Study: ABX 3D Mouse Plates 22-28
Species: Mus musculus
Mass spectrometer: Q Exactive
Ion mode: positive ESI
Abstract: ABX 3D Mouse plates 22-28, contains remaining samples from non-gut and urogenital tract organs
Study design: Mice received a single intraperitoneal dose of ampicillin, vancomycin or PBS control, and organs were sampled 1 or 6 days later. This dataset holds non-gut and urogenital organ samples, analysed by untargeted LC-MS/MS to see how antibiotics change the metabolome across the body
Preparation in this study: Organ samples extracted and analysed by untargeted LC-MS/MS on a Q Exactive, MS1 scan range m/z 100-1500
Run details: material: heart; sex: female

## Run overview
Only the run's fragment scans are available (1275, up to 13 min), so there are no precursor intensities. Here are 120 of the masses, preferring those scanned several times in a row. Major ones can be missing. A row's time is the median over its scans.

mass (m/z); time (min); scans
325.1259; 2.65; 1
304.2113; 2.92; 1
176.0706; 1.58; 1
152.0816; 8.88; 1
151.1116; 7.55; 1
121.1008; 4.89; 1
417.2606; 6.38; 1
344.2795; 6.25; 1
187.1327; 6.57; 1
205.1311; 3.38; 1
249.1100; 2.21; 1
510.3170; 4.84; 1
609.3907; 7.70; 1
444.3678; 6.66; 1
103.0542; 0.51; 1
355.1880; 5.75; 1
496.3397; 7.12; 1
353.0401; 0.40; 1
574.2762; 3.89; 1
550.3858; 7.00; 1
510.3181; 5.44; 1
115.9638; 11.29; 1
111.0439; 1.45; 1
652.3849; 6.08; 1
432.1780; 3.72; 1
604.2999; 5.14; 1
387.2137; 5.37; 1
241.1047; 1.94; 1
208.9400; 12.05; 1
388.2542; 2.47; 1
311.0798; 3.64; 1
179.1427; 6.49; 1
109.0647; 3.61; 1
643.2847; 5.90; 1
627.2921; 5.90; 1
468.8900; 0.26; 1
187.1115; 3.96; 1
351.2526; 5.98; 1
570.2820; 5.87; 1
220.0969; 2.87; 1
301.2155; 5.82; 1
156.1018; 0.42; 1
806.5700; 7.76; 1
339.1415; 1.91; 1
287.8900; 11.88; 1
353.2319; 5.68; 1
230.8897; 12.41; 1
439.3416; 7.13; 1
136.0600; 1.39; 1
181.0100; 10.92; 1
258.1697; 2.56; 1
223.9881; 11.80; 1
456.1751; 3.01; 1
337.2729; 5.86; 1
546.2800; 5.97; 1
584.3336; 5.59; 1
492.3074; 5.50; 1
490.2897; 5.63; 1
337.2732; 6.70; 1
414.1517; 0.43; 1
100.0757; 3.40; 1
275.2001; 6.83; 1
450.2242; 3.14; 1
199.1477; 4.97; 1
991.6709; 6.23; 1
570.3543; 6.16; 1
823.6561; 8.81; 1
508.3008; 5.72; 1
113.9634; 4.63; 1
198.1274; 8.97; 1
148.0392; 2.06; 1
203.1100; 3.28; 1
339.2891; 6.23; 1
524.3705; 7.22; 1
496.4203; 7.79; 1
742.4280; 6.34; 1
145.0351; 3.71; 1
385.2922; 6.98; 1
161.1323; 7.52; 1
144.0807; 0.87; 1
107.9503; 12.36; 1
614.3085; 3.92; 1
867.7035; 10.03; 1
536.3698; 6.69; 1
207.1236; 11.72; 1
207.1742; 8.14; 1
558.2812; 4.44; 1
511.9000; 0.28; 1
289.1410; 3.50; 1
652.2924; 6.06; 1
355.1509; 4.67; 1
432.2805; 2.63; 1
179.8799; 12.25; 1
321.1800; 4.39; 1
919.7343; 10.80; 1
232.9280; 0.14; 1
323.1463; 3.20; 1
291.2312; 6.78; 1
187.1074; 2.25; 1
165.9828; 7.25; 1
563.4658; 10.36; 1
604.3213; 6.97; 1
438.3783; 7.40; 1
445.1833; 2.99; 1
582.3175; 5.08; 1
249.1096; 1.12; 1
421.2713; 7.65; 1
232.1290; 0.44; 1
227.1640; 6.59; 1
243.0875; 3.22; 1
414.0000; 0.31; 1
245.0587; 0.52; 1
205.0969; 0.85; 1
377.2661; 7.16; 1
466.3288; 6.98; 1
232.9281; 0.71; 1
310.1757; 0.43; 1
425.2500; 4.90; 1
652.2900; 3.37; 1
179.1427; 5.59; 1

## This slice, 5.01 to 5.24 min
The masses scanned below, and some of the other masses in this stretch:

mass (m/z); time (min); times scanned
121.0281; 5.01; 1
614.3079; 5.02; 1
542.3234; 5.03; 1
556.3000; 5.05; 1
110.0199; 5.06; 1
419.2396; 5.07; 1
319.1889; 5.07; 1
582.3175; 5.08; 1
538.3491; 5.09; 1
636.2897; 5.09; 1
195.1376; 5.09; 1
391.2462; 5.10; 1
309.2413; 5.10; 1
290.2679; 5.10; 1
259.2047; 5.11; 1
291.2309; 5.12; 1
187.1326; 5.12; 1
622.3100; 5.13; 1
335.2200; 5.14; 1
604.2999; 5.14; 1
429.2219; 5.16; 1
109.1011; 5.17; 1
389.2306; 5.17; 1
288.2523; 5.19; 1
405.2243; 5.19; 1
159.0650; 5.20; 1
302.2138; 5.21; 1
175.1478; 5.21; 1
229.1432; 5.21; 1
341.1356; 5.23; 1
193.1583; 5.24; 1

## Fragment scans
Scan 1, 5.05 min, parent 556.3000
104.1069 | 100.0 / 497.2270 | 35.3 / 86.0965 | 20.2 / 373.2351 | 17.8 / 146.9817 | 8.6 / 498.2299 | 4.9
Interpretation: Likely formula C26H48NO8P ([M+Na]+, ion C26H48NNaO8P+). Likely class: Glycerophospholipids.
Peak formulas, by exact mass:
m/z 86.0965 C5H12N+
m/z 104.1069 C5H14NO+
m/z 146.9817 C2H5NaO4P+
m/z 497.2270 C23H39NaO8P+ loss of C3H9N
Possible structures for C26H48NO8P [M+Na]+ (probability):
CCCCCc1oc(CCCCCCC(=O)OCC(O)COP(=O)([O-])OCC[N+](C)(C)C)c(C)c1C (in silico), p=12%
CCCCCc1oc(CCCCCCC(=O)OC(CO)COP(=O)([O-])OCC[N+](C)(C)C)c(C)c1C (in silico), p=5%
other, p=83%

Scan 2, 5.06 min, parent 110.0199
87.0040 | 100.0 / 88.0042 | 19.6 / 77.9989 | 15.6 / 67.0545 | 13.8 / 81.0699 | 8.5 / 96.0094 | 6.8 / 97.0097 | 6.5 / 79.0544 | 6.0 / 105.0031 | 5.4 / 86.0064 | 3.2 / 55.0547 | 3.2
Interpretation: Reads as inorganic or metal-containing ion. This scan alone may not settle the call.

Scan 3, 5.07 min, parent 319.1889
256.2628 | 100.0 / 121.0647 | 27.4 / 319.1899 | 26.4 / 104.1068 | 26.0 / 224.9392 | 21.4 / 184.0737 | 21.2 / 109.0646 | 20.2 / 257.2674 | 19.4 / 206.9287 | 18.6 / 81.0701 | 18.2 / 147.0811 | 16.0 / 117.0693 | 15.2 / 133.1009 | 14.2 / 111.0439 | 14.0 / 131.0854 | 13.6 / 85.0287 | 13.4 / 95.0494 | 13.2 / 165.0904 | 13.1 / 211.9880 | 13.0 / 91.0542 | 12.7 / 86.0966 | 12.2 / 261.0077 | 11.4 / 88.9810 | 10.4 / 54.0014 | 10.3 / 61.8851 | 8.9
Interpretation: Small ions: 133.1009 C10H13+, 131.0854 C10H11+, 121.0647 C8H9O+, 117.0693 C9H9+, 111.0439 C6H7O2+, 109.0646 C7H9O+, 104.1068 C5H14NO+, 95.0494 C6H7O+, 91.0542 C7H7+, 86.0966 C5H12N+, 85.0287 C4H5O2+, 81.0701 C6H9+. Often a marker: 104.1068 (choline); isomers are possible.

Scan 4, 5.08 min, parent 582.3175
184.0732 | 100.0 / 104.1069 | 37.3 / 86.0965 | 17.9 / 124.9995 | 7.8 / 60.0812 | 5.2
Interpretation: Best ion formula, uncertain: C30H49NO8P+. Likely class: Glycerophospholipids.
Peak formulas, by exact mass:
m/z 60.0812 C3H10N+
m/z 86.0965 C5H12N+
m/z 104.1069 C5H14NO+
m/z 124.9995 C2H6O4P+
m/z 184.0732 C5H15NO4P+

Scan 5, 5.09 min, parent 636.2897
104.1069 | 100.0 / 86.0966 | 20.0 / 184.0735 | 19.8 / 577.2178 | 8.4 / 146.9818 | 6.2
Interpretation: Best ion formula, uncertain: C30H48NNaO10P+. Likely class: Glycerophospholipids. Another ion of the same compound would help confirm this.
Peak formulas, by exact mass:
m/z 86.0966 C5H12N+
m/z 104.1069 C5H14NO+
m/z 146.9818 C2H5NaO4P+
m/z 577.2178 C27H39NaO10P+ loss of C3H9N

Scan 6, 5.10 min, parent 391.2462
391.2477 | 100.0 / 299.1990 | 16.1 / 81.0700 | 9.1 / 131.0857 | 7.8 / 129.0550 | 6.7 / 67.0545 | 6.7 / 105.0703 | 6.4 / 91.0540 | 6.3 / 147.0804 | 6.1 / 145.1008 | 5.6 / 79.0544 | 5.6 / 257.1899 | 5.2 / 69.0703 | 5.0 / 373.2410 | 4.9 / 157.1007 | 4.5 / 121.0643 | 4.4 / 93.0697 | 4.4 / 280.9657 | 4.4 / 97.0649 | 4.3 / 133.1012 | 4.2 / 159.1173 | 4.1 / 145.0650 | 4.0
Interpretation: Best ion formula, uncertain: C23H35O5+.
Peak formulas, by exact mass:
m/z 67.0545 C5H7+
m/z 69.0703 C5H9+
m/z 79.0544 C6H7+
m/z 81.0700 C6H9+
m/z 91.0540 C7H7+
m/z 93.0697 C7H9+
m/z 97.0649 C6H9O+
m/z 105.0703 C8H9+
m/z 121.0643 C8H9O+
m/z 129.0550 C6H9O3+
m/z 131.0857 C10H11+
m/z 133.1012 C10H13+
m/z 145.0650 C10H9O+
m/z 145.1008 C11H13+
m/z 147.0804 C10H11O+
m/z 157.1007 C12H13+
m/z 159.1173 C12H15+
m/z 257.1899 C18H25O+ loss of C5H10O4
m/z 391.2477 precursor

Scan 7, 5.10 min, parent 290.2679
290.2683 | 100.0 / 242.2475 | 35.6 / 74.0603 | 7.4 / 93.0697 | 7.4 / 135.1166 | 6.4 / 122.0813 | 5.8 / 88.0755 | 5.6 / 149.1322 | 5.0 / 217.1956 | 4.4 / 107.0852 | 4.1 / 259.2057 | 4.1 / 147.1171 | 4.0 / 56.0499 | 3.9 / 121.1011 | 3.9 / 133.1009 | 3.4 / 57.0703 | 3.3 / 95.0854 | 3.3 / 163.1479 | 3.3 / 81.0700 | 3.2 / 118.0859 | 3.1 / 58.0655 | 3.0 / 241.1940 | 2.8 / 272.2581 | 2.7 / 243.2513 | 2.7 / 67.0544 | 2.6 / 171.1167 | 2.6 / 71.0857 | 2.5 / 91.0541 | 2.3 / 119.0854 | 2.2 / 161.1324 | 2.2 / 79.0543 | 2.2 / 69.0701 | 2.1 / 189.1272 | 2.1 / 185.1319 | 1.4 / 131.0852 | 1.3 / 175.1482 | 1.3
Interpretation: Best ion formula, uncertain: C16H36NO3+. This scan alone may not settle the call.
Peak formulas, by exact mass:
m/z 56.0499 C3H6N+
m/z 57.0703 C4H9+
m/z 58.0655 C3H8N+
m/z 67.0544 C5H7+
m/z 69.0701 C5H9+
m/z 71.0857 C5H11+
m/z 74.0603 C3H8NO+
m/z 79.0543 C6H7+
m/z 81.0700 C6H9+
m/z 88.0755 C4H10NO+
m/z 91.0541 C7H7+
m/z 93.0697 C7H9+
m/z 95.0854 C7H11+
m/z 107.0852 C8H11+
m/z 118.0859 C5H12NO2+ loss of C11H24O
m/z 119.0854 C9H11+
m/z 121.1011 C9H13+
m/z 122.0813 C4H12NO3+ loss of C12H24
m/z 133.1009 C10H13+
m/z 135.1166 C10H15+
m/z 147.1171 C11H15+
m/z 149.1322 C11H17+
m/z 242.2475 C15H32NO+ loss of CH4O2
m/z 272.2581 C16H34NO2+ loss of H2O
m/z 290.2683 precursor

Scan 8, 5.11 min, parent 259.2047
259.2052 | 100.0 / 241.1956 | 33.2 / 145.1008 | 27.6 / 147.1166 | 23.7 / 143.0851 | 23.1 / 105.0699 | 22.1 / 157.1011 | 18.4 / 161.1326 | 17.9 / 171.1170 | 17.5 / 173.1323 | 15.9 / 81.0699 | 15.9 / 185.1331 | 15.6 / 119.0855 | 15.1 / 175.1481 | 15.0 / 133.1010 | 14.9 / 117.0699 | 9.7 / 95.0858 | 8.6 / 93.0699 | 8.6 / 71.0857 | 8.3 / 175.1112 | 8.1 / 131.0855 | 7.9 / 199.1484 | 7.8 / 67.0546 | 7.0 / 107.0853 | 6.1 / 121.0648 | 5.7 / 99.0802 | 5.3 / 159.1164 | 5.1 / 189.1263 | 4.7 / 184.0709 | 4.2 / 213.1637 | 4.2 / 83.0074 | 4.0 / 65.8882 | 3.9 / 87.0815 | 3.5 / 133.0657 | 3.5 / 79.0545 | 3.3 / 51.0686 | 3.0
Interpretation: The ion is C18H27O+. Likely class: Fatty Acyls.
Peak formulas, by exact mass:
m/z 67.0546 C5H7+ loss of C13H20O
m/z 71.0857 C5H11+ loss of C13H16O
m/z 79.0545 C6H7+ loss of C12H20O
m/z 81.0699 C6H9+ loss of C12H18O
m/z 93.0699 C7H9+ loss of C11H18O
m/z 95.0858 C7H11+ loss of C11H16O
m/z 99.0802 C6H11O+ loss of C12H16
m/z 105.0699 C8H9+ loss of C10H18O
m/z 107.0853 C8H11+ loss of C10H16O
m/z 117.0699 C9H9+ loss of C9H18O
m/z 119.0855 C9H11+ loss of C9H16O
m/z 121.0648 C8H9O+ loss of C10H18
m/z 131.0855 C10H11+ loss of C8H16O
m/z 133.1010 C10H13+ loss of C8H14O
m/z 143.0851 C11H11+ loss of C7H16O
m/z 145.1008 C11H13+ loss of C7H14O
m/z 147.1166 C11H15+ loss of C7H12O
m/z 157.1011 C12H13+ loss of C6H14O
m/z 159.1164 C12H15+ loss of C6H12O
m/z 161.1326 C12H17+ loss of C6H10O
m/z 171.1170 C13H15+ loss of C5H12O
m/z 173.1323 C13H17+ loss of C5H10O
m/z 175.1112 C12H15O+ loss of C6H12
m/z 175.1481 C13H19+ loss of C5H8O
m/z 185.1331 C14H17+ loss of C4H10O
m/z 199.1484 C15H19+ loss of C3H8O
m/z 213.1637 C16H21+ loss of C2H6O
m/z 241.1956 C18H25+ loss of H2O
m/z 259.2052 precursor

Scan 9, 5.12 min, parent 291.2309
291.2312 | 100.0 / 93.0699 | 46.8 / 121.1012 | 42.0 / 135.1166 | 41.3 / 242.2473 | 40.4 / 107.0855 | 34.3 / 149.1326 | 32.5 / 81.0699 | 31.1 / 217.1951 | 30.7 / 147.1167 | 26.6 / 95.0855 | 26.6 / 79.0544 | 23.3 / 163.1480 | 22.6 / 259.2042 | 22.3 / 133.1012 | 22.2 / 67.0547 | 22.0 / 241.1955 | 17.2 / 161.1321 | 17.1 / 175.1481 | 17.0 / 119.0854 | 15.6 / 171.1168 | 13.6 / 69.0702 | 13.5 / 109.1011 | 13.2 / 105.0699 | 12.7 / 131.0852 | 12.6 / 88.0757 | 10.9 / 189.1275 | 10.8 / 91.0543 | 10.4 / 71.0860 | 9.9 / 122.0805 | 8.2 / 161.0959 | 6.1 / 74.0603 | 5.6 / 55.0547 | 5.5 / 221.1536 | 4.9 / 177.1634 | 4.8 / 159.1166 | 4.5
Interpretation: The ion is C19H31O2+.
Peak formulas, by exact mass:
m/z 55.0547 C4H7+
m/z 67.0547 C5H7+
m/z 69.0702 C5H9+
m/z 71.0860 C5H11+
m/z 79.0544 C6H7+
m/z 81.0699 C6H9+
m/z 91.0543 C7H7+
m/z 93.0699 C7H9+ loss of C12H22O2
m/z 95.0855 C7H11+ loss of C12H20O2
m/z 105.0699 C8H9+ loss of C11H22O2
m/z 107.0855 C8H11+ loss of C11H20O2
m/z 109.1011 C8H13+ loss of C11H18O2
m/z 119.0854 C9H11+ loss of C10H20O2
m/z 121.1012 C9H13+ loss of C10H18O2
m/z 131.0852 C10H11+ loss of C9H20O2
m/z 133.1012 C10H13+ loss of C9H18O2
m/z 135.1166 C10H15+ loss of C9H16O2
m/z 147.1167 C11H15+ loss of C8H16O2
m/z 149.1326 C11H17+ loss of C8H14O2
m/z 159.1166 C12H15+ loss of C7H16O2
m/z 161.0959 C11H13O+ loss of C8H18O
m/z 161.1321 C12H17+ loss of C7H14O2
m/z 163.1480 C12H19+ loss of C7H12O2
m/z 175.1481 C13H19+ loss of C6H12O2
m/z 177.1634 C13H21+ loss of C6H10O2
m/z 189.1275 C13H17O+ loss of C6H14O
m/z 217.1951 C16H25+ loss of C3H6O2
m/z 221.1536 C14H21O2+ loss of C5H10
m/z 241.1955 C18H25+
m/z 291.2312 precursor

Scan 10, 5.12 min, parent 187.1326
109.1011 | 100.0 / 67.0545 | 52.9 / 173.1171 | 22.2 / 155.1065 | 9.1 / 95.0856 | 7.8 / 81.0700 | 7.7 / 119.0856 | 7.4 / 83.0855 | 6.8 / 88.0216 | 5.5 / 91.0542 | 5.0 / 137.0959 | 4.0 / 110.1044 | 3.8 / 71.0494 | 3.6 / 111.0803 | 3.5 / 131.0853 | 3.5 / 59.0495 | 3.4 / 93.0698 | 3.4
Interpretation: Likely formula C10H18O3 ([M+H]+, ion C10H19O3+).
Peak formulas, by exact mass:
m/z 67.0545 C5H7+ loss of C5H12O3
m/z 81.0700 C6H9+ loss of C4H10O3
m/z 83.0855 C6H11+ loss of C4H8O3
m/z 91.0542 C7H7+
m/z 95.0856 C7H11+ loss of C3H8O3
m/z 109.1011 C8H13+ loss of C2H6O3
m/z 119.0856 C9H11+
m/z 155.1065 C9H15O2+ loss of CH4O
m/z 173.1171 C9H17O3+ loss of CH2
Possible structures for C10H18O3 [M+H]+ (probability):
Methyl 9-oxononanoate, COC(=O)CCCCCCCC=O, p=18%
other, p=82%

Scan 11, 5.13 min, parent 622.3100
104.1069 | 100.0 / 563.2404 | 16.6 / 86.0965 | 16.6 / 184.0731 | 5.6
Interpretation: A weak lead: PC 22:5;O, C30H50NO9P, [M+Na]+.
Peak formulas, by exact mass:
m/z 86.0965 C5H12N+
m/z 104.1069 C5H14NO+

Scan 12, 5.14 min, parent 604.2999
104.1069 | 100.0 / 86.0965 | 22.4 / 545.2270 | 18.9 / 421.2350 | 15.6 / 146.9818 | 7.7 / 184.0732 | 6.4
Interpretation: Precursor loses C3H9N to 545.2270. Small ions: 104.1069 C5H14NO+, 86.0965 C5H12N+. Often a marker: 104.1069 (choline); isomers are possible. Ranked ion formulas (unconfirmed): C30H48NNaO8P+, score 0.25.

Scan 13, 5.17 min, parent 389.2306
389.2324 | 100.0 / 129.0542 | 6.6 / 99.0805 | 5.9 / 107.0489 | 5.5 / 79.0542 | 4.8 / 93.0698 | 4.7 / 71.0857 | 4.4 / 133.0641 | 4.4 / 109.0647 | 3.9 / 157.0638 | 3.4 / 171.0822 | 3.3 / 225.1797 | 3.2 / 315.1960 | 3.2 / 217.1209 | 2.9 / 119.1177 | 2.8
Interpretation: Best ion formula, uncertain: C23H33O5+. This scan alone may not settle the call.
Peak formulas, by exact mass:
m/z 71.0857 C5H11+
m/z 79.0542 C6H7+
m/z 93.0698 C7H9+
m/z 99.0805 C6H11O+
m/z 107.0489 C7H7O+
m/z 109.0647 C7H9O+
m/z 129.0542 C6H9O3+
m/z 133.0641 C9H9O+
m/z 157.0638 C11H9O+
m/z 315.1960 C20H27O3+ loss of C3H6O2
m/z 389.2324 precursor

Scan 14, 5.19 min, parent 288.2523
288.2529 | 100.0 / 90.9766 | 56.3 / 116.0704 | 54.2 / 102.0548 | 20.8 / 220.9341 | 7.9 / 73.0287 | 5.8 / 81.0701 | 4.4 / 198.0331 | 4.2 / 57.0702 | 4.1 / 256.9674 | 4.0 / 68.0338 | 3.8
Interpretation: The ion is C16H34NO3+.
Peak formulas, by exact mass:
m/z 57.0702 C4H9+
m/z 73.0287 C3H5O2+
m/z 81.0701 C6H9+
m/z 102.0548 C4H8NO2+ loss of C12H26O
m/z 116.0704 C5H10NO2+ loss of C11H24O
m/z 288.2529 precursor

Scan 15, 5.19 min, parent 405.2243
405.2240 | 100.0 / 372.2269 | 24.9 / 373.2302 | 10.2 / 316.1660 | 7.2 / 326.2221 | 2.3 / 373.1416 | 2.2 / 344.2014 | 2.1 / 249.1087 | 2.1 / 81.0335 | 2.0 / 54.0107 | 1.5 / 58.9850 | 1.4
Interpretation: Best ion formula, uncertain: C21H34NaO6+. This scan alone may not settle the call.

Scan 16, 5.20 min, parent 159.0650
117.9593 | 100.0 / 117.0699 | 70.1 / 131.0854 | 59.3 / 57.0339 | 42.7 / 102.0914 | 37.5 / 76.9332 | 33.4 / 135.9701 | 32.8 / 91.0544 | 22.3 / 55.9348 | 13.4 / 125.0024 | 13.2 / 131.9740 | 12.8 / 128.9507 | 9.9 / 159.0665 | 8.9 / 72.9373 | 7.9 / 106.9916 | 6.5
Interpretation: Best ion formula, uncertain: C7H11O4+. This scan alone may not settle the call.

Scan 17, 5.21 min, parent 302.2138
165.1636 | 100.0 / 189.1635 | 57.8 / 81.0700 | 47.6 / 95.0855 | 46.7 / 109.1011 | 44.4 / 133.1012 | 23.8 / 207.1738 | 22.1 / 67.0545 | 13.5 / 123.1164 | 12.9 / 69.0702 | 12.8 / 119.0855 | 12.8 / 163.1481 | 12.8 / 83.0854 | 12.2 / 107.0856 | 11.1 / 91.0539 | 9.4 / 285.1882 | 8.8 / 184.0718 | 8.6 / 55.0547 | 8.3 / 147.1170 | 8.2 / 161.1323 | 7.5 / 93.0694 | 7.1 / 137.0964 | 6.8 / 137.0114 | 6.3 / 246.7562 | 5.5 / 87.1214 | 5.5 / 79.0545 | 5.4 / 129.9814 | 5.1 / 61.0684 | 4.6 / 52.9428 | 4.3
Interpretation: Best ion formula, uncertain: C16H32NO2S+.
Peak formulas, by exact mass:
m/z 55.0547 C4H7+
m/z 67.0545 C5H7+
m/z 69.0702 C5H9+
m/z 79.0545 C6H7+
m/z 81.0700 C6H9+
m/z 83.0854 C6H11+
m/z 91.0539 C7H7+
m/z 93.0694 C7H9+
m/z 95.0855 C7H11+
m/z 107.0856 C8H11+
m/z 109.1011 C8H13+ loss of C8H19NO2S
m/z 119.0855 C9H11+
m/z 123.1164 C9H15+ loss of C7H17NO2S
m/z 133.1012 C10H13+
m/z 137.0964 C9H13O+
m/z 147.1170 C11H15+
m/z 161.1323 C12H17+
m/z 163.1481 C12H19+
m/z 165.1636 C12H21+ loss of C4H11NO2S
m/z 189.1635 C14H21+
m/z 207.1738 C14H23O+
m/z 285.1882 C16H29O2S+ loss of NH3

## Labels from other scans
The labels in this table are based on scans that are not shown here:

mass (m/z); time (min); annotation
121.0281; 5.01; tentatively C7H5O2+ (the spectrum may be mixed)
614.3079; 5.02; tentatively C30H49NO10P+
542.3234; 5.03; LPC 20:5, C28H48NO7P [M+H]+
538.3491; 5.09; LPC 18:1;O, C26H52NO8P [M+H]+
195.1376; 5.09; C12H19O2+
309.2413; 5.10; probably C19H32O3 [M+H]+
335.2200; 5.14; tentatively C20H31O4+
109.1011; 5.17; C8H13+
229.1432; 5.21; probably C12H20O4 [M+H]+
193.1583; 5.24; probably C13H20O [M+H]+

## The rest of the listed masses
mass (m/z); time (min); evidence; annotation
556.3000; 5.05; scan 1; probably C26H48NO8P [M+Na]+
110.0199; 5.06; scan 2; probably an inorganic or metal-containing ion
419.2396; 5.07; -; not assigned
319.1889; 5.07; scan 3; not assigned
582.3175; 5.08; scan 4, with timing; probably [M+H-H2O]+ of the molecule that gives 622.3100 (tentatively PC 22:5;O)
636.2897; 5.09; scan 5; tentatively C30H48NNaO10P+
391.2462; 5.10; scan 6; tentatively C23H35O5+
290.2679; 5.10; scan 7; tentatively C16H36NO3+
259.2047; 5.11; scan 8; C18H27O+
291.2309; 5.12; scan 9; C19H31O2+
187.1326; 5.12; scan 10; probably C10H18O3 [M+H]+
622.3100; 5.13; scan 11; tentatively PC 22:5;O, C30H50NO9P [M+Na]+
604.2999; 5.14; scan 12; not assigned
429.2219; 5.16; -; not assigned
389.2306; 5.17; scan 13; tentatively C23H33O5+
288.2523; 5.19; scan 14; C16H34NO3+
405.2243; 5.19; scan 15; tentatively C21H34NaO6+
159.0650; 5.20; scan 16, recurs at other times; tentatively C7H11O4+ (perhaps background, or a peak's tail)
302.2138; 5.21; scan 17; tentatively C16H32NO2S+
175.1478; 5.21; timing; probably [M+H-H2O]+ of the molecule that gives 193.1583 (C13H20O)
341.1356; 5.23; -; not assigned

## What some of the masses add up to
- At 5.13 min, 2 masses probably come from one molecule, tentatively PC 22:5;O (C30H50NO9P): 622.3100 [M+Na]+ and 582.3175 [M+H-H2O]+.
- At 5.24 min, 2 masses probably come from one molecule, C13H20O: 193.1583 [M+H]+ and 175.1478 [M+H-H2O]+.